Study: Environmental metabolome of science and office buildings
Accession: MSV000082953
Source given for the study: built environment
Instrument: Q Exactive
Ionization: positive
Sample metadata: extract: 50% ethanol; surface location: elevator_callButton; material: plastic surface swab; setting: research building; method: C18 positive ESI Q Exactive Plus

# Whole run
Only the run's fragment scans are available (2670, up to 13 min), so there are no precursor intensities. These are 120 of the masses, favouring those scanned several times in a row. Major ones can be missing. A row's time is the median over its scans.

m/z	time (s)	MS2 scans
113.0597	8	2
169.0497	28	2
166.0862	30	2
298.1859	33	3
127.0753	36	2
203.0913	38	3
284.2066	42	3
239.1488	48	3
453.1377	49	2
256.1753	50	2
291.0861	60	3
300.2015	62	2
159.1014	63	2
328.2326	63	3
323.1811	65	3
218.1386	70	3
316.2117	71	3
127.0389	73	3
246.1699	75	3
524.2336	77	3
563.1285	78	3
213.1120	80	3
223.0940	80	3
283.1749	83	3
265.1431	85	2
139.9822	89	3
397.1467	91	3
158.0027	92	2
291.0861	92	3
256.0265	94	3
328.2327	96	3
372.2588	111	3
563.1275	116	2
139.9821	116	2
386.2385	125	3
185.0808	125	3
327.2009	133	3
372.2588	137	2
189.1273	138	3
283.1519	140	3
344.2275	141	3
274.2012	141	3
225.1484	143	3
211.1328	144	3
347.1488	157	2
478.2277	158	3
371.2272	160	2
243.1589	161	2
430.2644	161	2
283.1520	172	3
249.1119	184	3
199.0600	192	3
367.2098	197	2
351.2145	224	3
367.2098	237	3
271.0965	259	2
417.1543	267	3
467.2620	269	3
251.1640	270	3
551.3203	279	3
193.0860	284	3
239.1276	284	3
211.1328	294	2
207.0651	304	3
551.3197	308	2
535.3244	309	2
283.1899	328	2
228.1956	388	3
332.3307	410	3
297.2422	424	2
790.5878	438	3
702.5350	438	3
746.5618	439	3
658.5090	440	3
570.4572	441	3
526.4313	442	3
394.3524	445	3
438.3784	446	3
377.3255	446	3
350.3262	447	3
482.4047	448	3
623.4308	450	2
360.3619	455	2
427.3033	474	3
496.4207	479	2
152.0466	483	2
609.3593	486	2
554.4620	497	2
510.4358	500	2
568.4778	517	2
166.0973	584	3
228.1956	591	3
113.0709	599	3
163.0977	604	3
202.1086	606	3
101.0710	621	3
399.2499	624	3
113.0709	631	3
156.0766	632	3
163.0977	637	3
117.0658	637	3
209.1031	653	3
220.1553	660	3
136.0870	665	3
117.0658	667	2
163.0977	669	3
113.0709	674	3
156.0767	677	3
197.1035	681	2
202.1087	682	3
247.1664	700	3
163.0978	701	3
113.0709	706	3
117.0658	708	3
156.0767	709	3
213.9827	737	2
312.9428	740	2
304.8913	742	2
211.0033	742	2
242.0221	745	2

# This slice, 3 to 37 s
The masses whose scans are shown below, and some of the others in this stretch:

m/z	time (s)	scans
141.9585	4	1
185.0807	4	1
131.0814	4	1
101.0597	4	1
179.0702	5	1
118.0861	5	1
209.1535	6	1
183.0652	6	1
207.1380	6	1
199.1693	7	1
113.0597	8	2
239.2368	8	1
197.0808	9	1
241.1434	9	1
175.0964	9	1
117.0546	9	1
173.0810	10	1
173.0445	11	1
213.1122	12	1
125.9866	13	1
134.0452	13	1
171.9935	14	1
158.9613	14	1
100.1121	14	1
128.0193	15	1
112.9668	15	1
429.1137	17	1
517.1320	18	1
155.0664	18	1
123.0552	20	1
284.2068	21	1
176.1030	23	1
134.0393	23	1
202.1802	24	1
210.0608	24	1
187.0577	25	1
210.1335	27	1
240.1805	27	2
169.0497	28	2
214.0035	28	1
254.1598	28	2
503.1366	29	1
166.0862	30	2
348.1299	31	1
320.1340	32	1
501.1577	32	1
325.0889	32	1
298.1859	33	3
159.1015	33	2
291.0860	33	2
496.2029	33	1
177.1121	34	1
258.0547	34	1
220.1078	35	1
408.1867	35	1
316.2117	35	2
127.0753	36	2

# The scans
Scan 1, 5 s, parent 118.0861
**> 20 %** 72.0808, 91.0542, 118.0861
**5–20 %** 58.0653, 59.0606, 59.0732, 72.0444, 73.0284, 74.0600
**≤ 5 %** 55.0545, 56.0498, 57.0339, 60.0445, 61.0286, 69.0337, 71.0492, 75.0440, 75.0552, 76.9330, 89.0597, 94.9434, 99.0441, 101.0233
The ion is C5H12NO2+.
Peaks:
  55.0545: C4H7+ (CH5NO2 lost)
  56.0498: C3H6N+ (C2H6O2 lost)
  57.0339: C3H5O+ (C2H7NO lost)
  58.0653: C3H8N+ (C2H4O2 lost)
  60.0445: C2H6NO+ (C3H6O lost)
  61.0286: C2H5O2+ (C3H7N lost)
  69.0337: C4H5O+
  71.0492: C4H7O+ (CH5NO lost)
  72.0444: C3H6NO+ (C2H6O lost)
  72.0808: C4H10N+ (CH2O2 lost)
  73.0284: C3H5O2+ (C2H7N lost)
  74.0600: C3H8NO+ (C2H4O lost)
  75.0440: C3H7O2+ (C2H5N lost)
  89.0597: C4H9O2+ (CH3N lost)
  118.0861: C5H12NO2+ precursor

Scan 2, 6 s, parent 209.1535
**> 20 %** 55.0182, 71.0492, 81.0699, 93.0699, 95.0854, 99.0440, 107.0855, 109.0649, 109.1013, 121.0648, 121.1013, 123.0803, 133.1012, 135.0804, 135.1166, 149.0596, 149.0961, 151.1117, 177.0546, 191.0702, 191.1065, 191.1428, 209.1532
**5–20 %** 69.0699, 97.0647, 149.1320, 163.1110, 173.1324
Likely formula C13H20O2 ([M+H]+, ion C13H21O2+).
Peaks:
  55.0182: C3H3O+ (C10H18O lost)
  69.0699: C5H9+ (C8H12O2 lost)
  71.0492: C4H7O+ (C9H14O lost)
  81.0699: C6H9+ (C7H12O2 lost)
  93.0699: C7H9+ (C6H12O2 lost)
  95.0854: C7H11+ (C6H10O2 lost)
  97.0647: C6H9O+ (C7H12O lost)
  99.0440: C5H7O2+ (C8H14 lost)
  107.0855: C8H11+ (C5H10O2 lost)
  109.0649: C7H9O+ (C6H12O lost)
  109.1013: C8H13+ (C5H8O2 lost)
  121.0648: C8H9O+ (C5H12O lost)
  121.1013: C9H13+ (C4H8O2 lost)
  123.0803: C8H11O+ (C5H10O lost)
  133.1012: C10H13+ (C3H8O2 lost)
  135.0804: C9H11O+ (C4H10O lost)
  135.1166: C10H15+ (C3H6O2 lost)
  149.0961: C10H13O+ (C3H8O lost)
  149.1320: C11H17+ (C2H4O2 lost)
  151.1117: C10H15O+ (C3H6O lost)
  163.1110: C11H15O+ (C2H6O lost)
  173.1324: C13H17+ (2 H2O lost)
  191.1428: C13H19O+ (H2O lost)
  209.1532: C13H21O2+ precursor
Structure candidates for C13H20O2 [M+H]+, most likely first:
  CC(=O)C=CC12OC1(C)CCCC2(C)C (0.08)
  CC1=CC(=O)CC(C)(C)C1=CCC(C)O (0.04)
  not listed (0.88)

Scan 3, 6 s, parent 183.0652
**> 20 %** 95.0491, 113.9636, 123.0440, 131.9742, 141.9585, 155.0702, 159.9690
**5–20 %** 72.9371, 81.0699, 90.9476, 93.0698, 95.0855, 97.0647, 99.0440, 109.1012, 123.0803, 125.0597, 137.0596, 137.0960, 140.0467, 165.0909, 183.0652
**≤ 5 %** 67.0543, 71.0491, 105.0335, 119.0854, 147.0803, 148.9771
Likely formula C9H10O4 ([M+H]+, ion C9H11O4+). Much of the strong signal is not assigned to this ion.

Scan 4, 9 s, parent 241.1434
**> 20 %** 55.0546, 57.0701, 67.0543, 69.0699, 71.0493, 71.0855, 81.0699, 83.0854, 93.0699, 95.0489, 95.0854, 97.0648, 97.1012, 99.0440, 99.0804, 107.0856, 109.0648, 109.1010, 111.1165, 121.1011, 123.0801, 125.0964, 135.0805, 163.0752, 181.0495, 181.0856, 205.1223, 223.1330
The ion is C13H21O4+.
Peaks:
  55.0546: C4H7+ (C9H14O4 lost)
  57.0701: C4H9+ (C9H12O4 lost)
  67.0543: C5H7+ (C8H14O4 lost)
  69.0699: C5H9+ (C8H12O4 lost)
  71.0493: C4H7O+ (C9H14O3 lost)
  71.0855: C5H11+ (C8H10O4 lost)
  81.0699: C6H9+ (C7H12O4 lost)
  83.0854: C6H11+ (C7H10O4 lost)
  93.0699: C7H9+ (C6H12O4 lost)
  95.0489: C6H7O+ (C7H14O3 lost)
  95.0854: C7H11+ (C6H10O4 lost)
  97.0648: C6H9O+ (C7H12O3 lost)
  97.1012: C7H13+ (C6H8O4 lost)
  99.0440: C5H7O2+ (C8H14O2 lost)
  99.0804: C6H11O+ (C7H10O3 lost)
  107.0856: C8H11+ (C5H10O4 lost)
  109.0648: C7H9O+ (C6H12O3 lost)
  109.1010: C8H13+ (C5H8O4 lost)
  111.1165: C8H15+ (C5H6O4 lost)
  121.1011: C9H13+ (C4H8O4 lost)
  123.0801: C8H11O+ (C5H10O3 lost)
  125.0964: C8H13O+ (C5H8O3 lost)
  135.0805: C9H11O+ (C4H10O3 lost)
  163.0752: C10H11O2+
  181.0856: C10H13O3+ (C3H8O lost)
  205.1223: C13H17O2+ (2 H2O lost)
  223.1330: C13H19O3+ (H2O lost)

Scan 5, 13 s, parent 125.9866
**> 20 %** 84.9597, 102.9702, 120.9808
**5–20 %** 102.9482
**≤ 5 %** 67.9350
Reads as calcium adduct ion (CaC3H4NO2+).

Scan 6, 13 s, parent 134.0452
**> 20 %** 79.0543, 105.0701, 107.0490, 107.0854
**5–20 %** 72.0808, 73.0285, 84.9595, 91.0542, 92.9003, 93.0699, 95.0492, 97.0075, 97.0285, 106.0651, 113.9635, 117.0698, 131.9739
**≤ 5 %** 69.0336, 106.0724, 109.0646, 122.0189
Best ion formula, uncertain: C4H8NO4+. This scan alone may not settle the call. Much of the strong signal is not assigned to this ion.

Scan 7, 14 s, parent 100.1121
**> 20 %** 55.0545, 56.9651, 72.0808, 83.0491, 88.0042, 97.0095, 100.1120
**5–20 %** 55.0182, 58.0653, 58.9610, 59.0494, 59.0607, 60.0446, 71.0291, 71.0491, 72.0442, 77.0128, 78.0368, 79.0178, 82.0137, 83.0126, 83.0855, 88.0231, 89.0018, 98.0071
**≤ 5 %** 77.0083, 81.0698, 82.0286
Likely formula C6H13N ([M+H]+, ion C6H14N+).

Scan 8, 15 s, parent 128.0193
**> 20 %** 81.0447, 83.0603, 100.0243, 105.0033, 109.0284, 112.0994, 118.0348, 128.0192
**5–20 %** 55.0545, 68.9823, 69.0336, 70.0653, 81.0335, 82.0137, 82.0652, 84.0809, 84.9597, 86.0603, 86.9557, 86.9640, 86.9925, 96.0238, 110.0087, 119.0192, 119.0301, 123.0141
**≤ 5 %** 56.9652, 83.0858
Losses from the precursor: CO to 100.0243, CH2O2 to 82.0137.

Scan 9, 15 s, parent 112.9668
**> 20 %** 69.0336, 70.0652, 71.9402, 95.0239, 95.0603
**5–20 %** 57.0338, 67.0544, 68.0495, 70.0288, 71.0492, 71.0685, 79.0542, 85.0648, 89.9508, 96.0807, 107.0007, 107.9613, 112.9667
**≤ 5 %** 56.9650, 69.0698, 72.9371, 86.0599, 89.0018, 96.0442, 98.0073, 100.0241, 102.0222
No annotation.

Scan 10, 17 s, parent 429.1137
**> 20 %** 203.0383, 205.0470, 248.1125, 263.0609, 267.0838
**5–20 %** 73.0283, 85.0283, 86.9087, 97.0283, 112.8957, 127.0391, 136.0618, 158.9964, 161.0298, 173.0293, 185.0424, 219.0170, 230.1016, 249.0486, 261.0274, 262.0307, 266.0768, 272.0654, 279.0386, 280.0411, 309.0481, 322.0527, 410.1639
Low-mass fragments fit 136.0618 C5H6N5+, 127.0391 C6H7O3+, 97.0283 C5H5O2+, 85.0283 C4H5O2+, 73.0283 C3H5O2+.

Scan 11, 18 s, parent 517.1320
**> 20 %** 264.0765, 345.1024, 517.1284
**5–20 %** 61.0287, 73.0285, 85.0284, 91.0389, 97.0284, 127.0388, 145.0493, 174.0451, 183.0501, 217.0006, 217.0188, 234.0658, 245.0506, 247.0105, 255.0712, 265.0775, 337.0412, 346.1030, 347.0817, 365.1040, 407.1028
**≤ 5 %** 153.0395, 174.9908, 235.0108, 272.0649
Low-mass fragments fit 145.0493 C6H9O4+, 127.0388 C6H7O3+, 97.0284 C5H5O2+, 91.0389 C3H7O3+, 85.0284 C4H5O2+, 73.0285 C3H5O2+, 61.0287 C2H5O2+.

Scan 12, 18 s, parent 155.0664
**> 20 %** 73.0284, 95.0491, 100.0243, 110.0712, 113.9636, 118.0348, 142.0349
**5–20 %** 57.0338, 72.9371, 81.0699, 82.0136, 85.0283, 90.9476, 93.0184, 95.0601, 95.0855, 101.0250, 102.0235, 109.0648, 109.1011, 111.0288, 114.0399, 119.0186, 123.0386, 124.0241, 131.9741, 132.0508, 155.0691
Low-mass fragments fit 73.0284 C3H5O2+, 57.0338 C3H5O+.

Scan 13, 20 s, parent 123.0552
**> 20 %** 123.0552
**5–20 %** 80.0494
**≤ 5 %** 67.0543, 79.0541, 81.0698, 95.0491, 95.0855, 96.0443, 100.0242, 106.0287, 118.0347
Likely Nicotinamide, NC(=O)c1cccnc1 (C6H6N2O, [M+H]+). Likely class: Pyridines and derivatives.
Peaks:
  67.0543: C5H7+ (CN2O lost)
  80.0494: C5H6N+ (HNCO lost)
  96.0443: C5H6NO+ (HCN lost)
  106.0287: C6H4NO+ (NH3 lost)
  123.0552: C6H7N2O+ precursor
Structure candidates for C6H6N2O [M+H]+, most likely first:
  Nicotinamide, NC(=O)c1cccnc1 (0.83)
  not listed (0.17)

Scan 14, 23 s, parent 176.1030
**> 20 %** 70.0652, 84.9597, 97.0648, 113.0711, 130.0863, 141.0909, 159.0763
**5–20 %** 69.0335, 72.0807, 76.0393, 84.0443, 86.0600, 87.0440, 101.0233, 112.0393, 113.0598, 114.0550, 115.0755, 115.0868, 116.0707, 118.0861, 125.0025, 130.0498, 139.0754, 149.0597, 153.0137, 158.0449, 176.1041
[M+H]+ of C6H13N3O3; a weak lead is Citrulline, NC(=O)NCCCC(N)C(=O)O or something close to it.
Peaks:
  69.0335: C4H5O+ (C2H9N3O2 lost)
  70.0652: C4H8N+ (C2H6N2O3 lost)
  72.0807: C4H10N+ (C2H4N2O3 lost)
  76.0393: C2H6NO2+ (C4H8N2O lost)
  84.0443: C4H6NO+ (C2H8N2O2 lost)
  86.0600: C4H8NO+ (C2H6N2O2 lost)
  87.0440: C4H7O2+ (C2H7N3O lost)
  101.0233: C4H5O3+ (C2H9N3 lost)
  112.0393: C5H6NO2+
  113.0711: C5H9N2O+ (CH5NO2 lost)
  114.0550: C5H8NO2+ (CH6N2O lost)
  115.0868: C5H11N2O+ (CH3NO2 lost)
  116.0707: C5H10NO2+ (CH4N2O lost)
  118.0861: C5H12NO2+ (CH2N2O lost)
  130.0498: C5H8NO3+ (CH6N2 lost)
  159.0763: C6H11N2O3+ (NH3 lost)
  176.1041: C6H14N3O3+ precursor
Structure candidates for C6H13N3O3 [M+H]+, most likely first:
  Citrulline, NC(=O)NCCCC(N)C(=O)O (0.25)
  not listed (0.75)

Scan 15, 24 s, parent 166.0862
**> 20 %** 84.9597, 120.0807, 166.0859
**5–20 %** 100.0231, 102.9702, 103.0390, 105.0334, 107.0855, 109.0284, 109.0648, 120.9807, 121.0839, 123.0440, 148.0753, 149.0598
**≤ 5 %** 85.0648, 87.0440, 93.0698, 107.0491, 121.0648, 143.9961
Likely Phenylalanine, NC(Cc1ccccc1)C(=O)O (C9H11NO2, [M+H]+). Likely class: Carboxylic acids and derivatives.
Peaks:
  85.0648: C5H9O+ (C4H3NO lost)
  87.0440: C4H7O2+ (C5H5N lost)
  93.0698: C7H9+ (*Cc1ccccc1)
  105.0334: C7H5O+ (C2H7NO lost)
  107.0491: C7H7O+ (C2H5NO lost)
  107.0855: C8H11+ (CHNO2 lost)
  109.0284: C6H5O2+ (C3H7N lost)
  109.0648: C7H9O+ (C2H3NO lost)
  120.0807: C8H10N+ phenylalanine immonium
  121.0648: C8H9O+ (CH3NO lost)
  123.0440: C7H7O2+ (C2H5N lost)
  148.0753: C9H10NO+ (H2O lost)
  149.0598: C9H9O2+ (NH3 lost)
  166.0859: C9H12NO2+ precursor
Structure candidates for C9H11NO2 [M+H]+, most likely first:
  Phenylalanine, NC(Cc1ccccc1)C(=O)O (0.89)
  not listed (0.11)

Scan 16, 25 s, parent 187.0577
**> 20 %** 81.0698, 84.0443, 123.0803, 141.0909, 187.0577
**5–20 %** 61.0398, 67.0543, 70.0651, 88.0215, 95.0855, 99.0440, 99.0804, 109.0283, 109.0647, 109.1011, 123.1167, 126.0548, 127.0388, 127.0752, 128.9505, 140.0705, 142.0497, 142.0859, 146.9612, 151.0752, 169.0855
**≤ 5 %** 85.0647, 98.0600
Low-mass fragments fit 142.0497 C6H8NO3+, 85.0647 C5H9O+, 84.0443 C4H6NO+. Commonly read as 84.0443 (glutamate or glutamine fragment), though other structures fit.

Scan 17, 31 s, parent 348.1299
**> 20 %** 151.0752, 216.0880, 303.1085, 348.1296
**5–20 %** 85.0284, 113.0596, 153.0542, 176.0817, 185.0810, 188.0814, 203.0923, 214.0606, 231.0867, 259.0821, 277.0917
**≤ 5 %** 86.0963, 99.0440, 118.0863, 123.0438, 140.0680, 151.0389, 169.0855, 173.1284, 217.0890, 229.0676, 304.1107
Likely formula C15H17N5O5 ([M+H]+, ion C15H18N5O5+).
Peaks:
  85.0284: C4H5O2+
  86.0963: C5H12N+
  99.0440: C5H7O2+
  113.0596: C6H9O2+
  118.0863: C5H12NO2+
  123.0438: C7H7O2+
  151.0389: C8H7O3+ (C7H11N5O2 lost)
  151.0752: C9H11O2+ (C6H7N5O3 lost)
  153.0542: C8H9O3+ (C7H9N5O2 lost)
  169.0855: C9H13O3+ (C6H5N5O2 lost)
  176.0817: C9H10N3O+ (C6H8N2O4 lost)
  185.0810: C9H13O4+ (C6H5N5O lost)
  188.0814: C10H10N3O+ (C5H8N2O4 lost)
  203.0923: C10H11N4O+ (C5H7NO4 lost)
  214.0606: C11H8N3O2+ (C4H10N2O3 lost)
  216.0880: C10H10N5O+ (C5H8O4 lost)
  231.0867: C11H11N4O2+ (C4H7NO3 lost)
  259.0821: C12H11N4O3+ (C3H7NO2 lost)
  303.1085: C14H15N4O4+ (CH3NO lost)
  348.1296: C15H18N5O5+ precursor
Structure candidates for C15H17N5O5 [M+H]+, most likely first:
  Kinetin Riboside, OCC1OC(n2cnc3c(NCc4ccco4)ncnc32)C(O)C1O (0.20)
  not listed (0.80)

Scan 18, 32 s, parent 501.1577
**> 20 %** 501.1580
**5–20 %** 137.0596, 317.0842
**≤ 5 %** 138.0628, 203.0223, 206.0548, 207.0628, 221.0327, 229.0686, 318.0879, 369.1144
[M+Na]+ of C20H30O13; a weak lead is COc1cc(OC)c(OC2OC(COC3OCC(O)(CO)C3O)C(O)C(O)C2O)c(OC)c1 or something close to it. Likely class: Organooxygen compounds.
Peaks:
  137.0596: C8H9O2+
  206.0548: C9H11NaO4+•
  207.0628: C9H12NaO4+
  229.0686: C8H14NaO6+
  317.0842: C11H18NaO9+ (C9H12O4 lost)
  369.1144: C15H22NaO9+ (C5H8O4 lost)
  501.1580: C20H30NaO13+ precursor

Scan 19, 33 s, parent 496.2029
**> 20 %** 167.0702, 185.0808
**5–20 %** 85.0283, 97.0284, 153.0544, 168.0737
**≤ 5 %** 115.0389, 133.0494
Elutes with scan 18, and together they fit one molecule, C20H30O13, as [M+Na]+ there and [M+NH4]+ here. Going by this scan only: [M+NH4]+ of C20H30O13; probably COc1cc(OC2OC(COC3OCC(O)C(O)C3O)C(O)C(O)C2O)cc(OC)c1OC or a near isomer. Likely class: Organooxygen compounds.
Peaks:
  85.0283: C4H5O2+
  97.0284: C5H5O2+
  115.0389: C5H7O3+
  133.0494: C5H9O4+
  153.0544: C8H9O3+
  167.0702: C9H11O3+
  185.0808: C9H13O4+

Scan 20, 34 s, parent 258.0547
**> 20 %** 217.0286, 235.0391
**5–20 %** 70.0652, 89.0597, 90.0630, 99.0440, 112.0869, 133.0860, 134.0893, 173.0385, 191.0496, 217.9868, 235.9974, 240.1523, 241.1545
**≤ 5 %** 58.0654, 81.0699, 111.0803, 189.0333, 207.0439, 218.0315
Low-mass fragments fit 112.0869 C5H10N3+, 99.0440 C5H7O2+, 89.0597 C4H9O2+, 70.0652 C4H8N+. Commonly read as 89.0597 (polyethylene glycol unit), though other structures fit.

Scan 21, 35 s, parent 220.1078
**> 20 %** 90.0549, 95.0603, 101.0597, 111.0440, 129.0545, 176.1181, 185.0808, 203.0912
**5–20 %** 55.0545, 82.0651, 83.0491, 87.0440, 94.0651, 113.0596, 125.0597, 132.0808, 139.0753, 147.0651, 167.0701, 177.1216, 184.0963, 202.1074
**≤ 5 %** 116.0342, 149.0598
Likely formula C11H13N3O2 ([M+H]+, ion C11H14N3O2+).
Peaks:
  55.0545: C4H7+ (C7H7N3O2 lost)
  82.0651: C5H8N+ (C6H6N2O2 lost)
  83.0491: C5H7O+ (C6H7N3O lost)
  87.0440: C4H7O2+ (C7H7N3 lost)
  90.0549: C3H8NO2+ (C8H6N2 lost)
  94.0651: C6H8N+ (C5H6N2O2 lost)
  95.0603: C5H7N2+ (C6H7NO2 lost)
  101.0597: C5H9O2+ (C6H5N3 lost)
  111.0440: C6H7O2+ (C5H7N3 lost)
  113.0596: C6H9O2+ (C5H5N3 lost)
  125.0597: C7H9O2+ (C4H5N3 lost)
  132.0808: C9H10N+ (C2H4N2O2 lost)
  139.0753: C8H11O2+ (C3H3N3 lost)
  149.0598: C9H9O2+ (C2H5N3 lost)
  176.1181: C10H14N3+ (CO2 lost)

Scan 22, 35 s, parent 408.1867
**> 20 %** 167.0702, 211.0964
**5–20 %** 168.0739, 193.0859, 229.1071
[M+NH4]+ of C17H26O10; a weak lead is COc1cc(CC(O)CO)cc(OC)c1OC1OC(CO)C(O)C(O)C1O or something close to it.
Peaks:
  167.0702: C9H11O3+
  193.0859: C11H13O3+
  211.0964: C11H15O4+ (C6H15NO6 lost)
  229.1071: C11H17O5+ (C6H13NO5 lost)

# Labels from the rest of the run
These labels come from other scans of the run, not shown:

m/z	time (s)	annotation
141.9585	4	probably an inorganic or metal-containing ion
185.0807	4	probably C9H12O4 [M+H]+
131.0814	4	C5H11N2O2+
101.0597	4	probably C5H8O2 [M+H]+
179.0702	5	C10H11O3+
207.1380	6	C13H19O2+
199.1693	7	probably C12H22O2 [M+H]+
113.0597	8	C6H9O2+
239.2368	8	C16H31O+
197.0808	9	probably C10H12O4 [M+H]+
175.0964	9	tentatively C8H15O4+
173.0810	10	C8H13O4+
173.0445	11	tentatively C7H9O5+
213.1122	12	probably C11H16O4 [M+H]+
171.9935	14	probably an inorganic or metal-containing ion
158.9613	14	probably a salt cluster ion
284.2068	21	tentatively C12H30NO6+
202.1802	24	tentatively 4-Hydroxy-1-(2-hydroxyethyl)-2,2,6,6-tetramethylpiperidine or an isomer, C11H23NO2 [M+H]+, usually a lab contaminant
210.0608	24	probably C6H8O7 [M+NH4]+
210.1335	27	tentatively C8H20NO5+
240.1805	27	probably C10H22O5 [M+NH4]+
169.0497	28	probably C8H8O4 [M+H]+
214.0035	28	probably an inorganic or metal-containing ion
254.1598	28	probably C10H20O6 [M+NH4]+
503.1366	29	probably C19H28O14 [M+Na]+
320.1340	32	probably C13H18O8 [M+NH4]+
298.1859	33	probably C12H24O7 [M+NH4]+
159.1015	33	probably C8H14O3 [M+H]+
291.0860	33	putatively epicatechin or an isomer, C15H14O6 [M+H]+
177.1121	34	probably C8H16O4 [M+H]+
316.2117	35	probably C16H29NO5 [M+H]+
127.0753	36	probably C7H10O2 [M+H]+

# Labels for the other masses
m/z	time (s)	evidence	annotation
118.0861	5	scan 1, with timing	probably [M+NH4]+ of the molecule that gives 101.0597 (C5H8O2)
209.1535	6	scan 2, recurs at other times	probably C13H20O2 [M+H]+ (perhaps background, or a peak's tail)
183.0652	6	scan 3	probably C9H10O4 [M+H]+ (the spectrum may be mixed)
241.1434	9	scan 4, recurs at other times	C13H21O4+ (perhaps background, or a peak's tail)
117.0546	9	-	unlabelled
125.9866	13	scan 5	probably a calcium adduct ion
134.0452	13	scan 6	tentatively C4H8NO4+ (the spectrum may be mixed)
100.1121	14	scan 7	probably C6H13N [M+H]+
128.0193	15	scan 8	unlabelled
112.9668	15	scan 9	unlabelled
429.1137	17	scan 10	unlabelled
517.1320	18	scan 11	unlabelled
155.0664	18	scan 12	unlabelled
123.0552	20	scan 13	likely Nicotinamide, C6H6N2O [M+H]+
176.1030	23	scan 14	tentatively Citrulline or an isomer, C6H13N3O3 [M+H]+
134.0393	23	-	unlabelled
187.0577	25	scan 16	unlabelled
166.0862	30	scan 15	likely Phenylalanine, C9H11NO2 [M+H]+
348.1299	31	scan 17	probably C15H17N5O5 [M+H]+
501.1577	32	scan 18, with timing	tentatively COc1cc(OC)c(OC2OC(COC3OCC(O)(CO)C3O)C(O)C(O)C2O)c(OC)c1 or an isomer, C20H30O13 [M+Na]+, though it may just be [M+Na]+ of the molecule that gives 496.2029 (C20H30O13)
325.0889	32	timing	probably [M+Na]+ of the molecule that gives 320.1340 (C13H18O8)
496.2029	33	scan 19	likely COc1cc(OC2OC(COC3OCC(O)C(O)C3O)C(O)C(O)C2O)cc(OC)c1OC or an isomer, C20H30O13 [M+NH4]+
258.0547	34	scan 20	unlabelled
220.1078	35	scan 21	probably C11H13N3O2 [M+H]+
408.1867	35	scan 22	tentatively COc1cc(CC(O)CO)cc(OC)c1OC1OC(CO)C(O)C(O)C1O or an isomer, C17H26O10 [M+NH4]+

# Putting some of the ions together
- At 4 s, 2 masses probably come from one molecule, C5H8O2: 101.0597 [M+H]+ and 118.0861 [M+NH4]+.
- At 32 s, 2 masses probably come from one molecule, C13H18O8: 320.1340 [M+NH4]+ and 325.0889 [M+Na]+.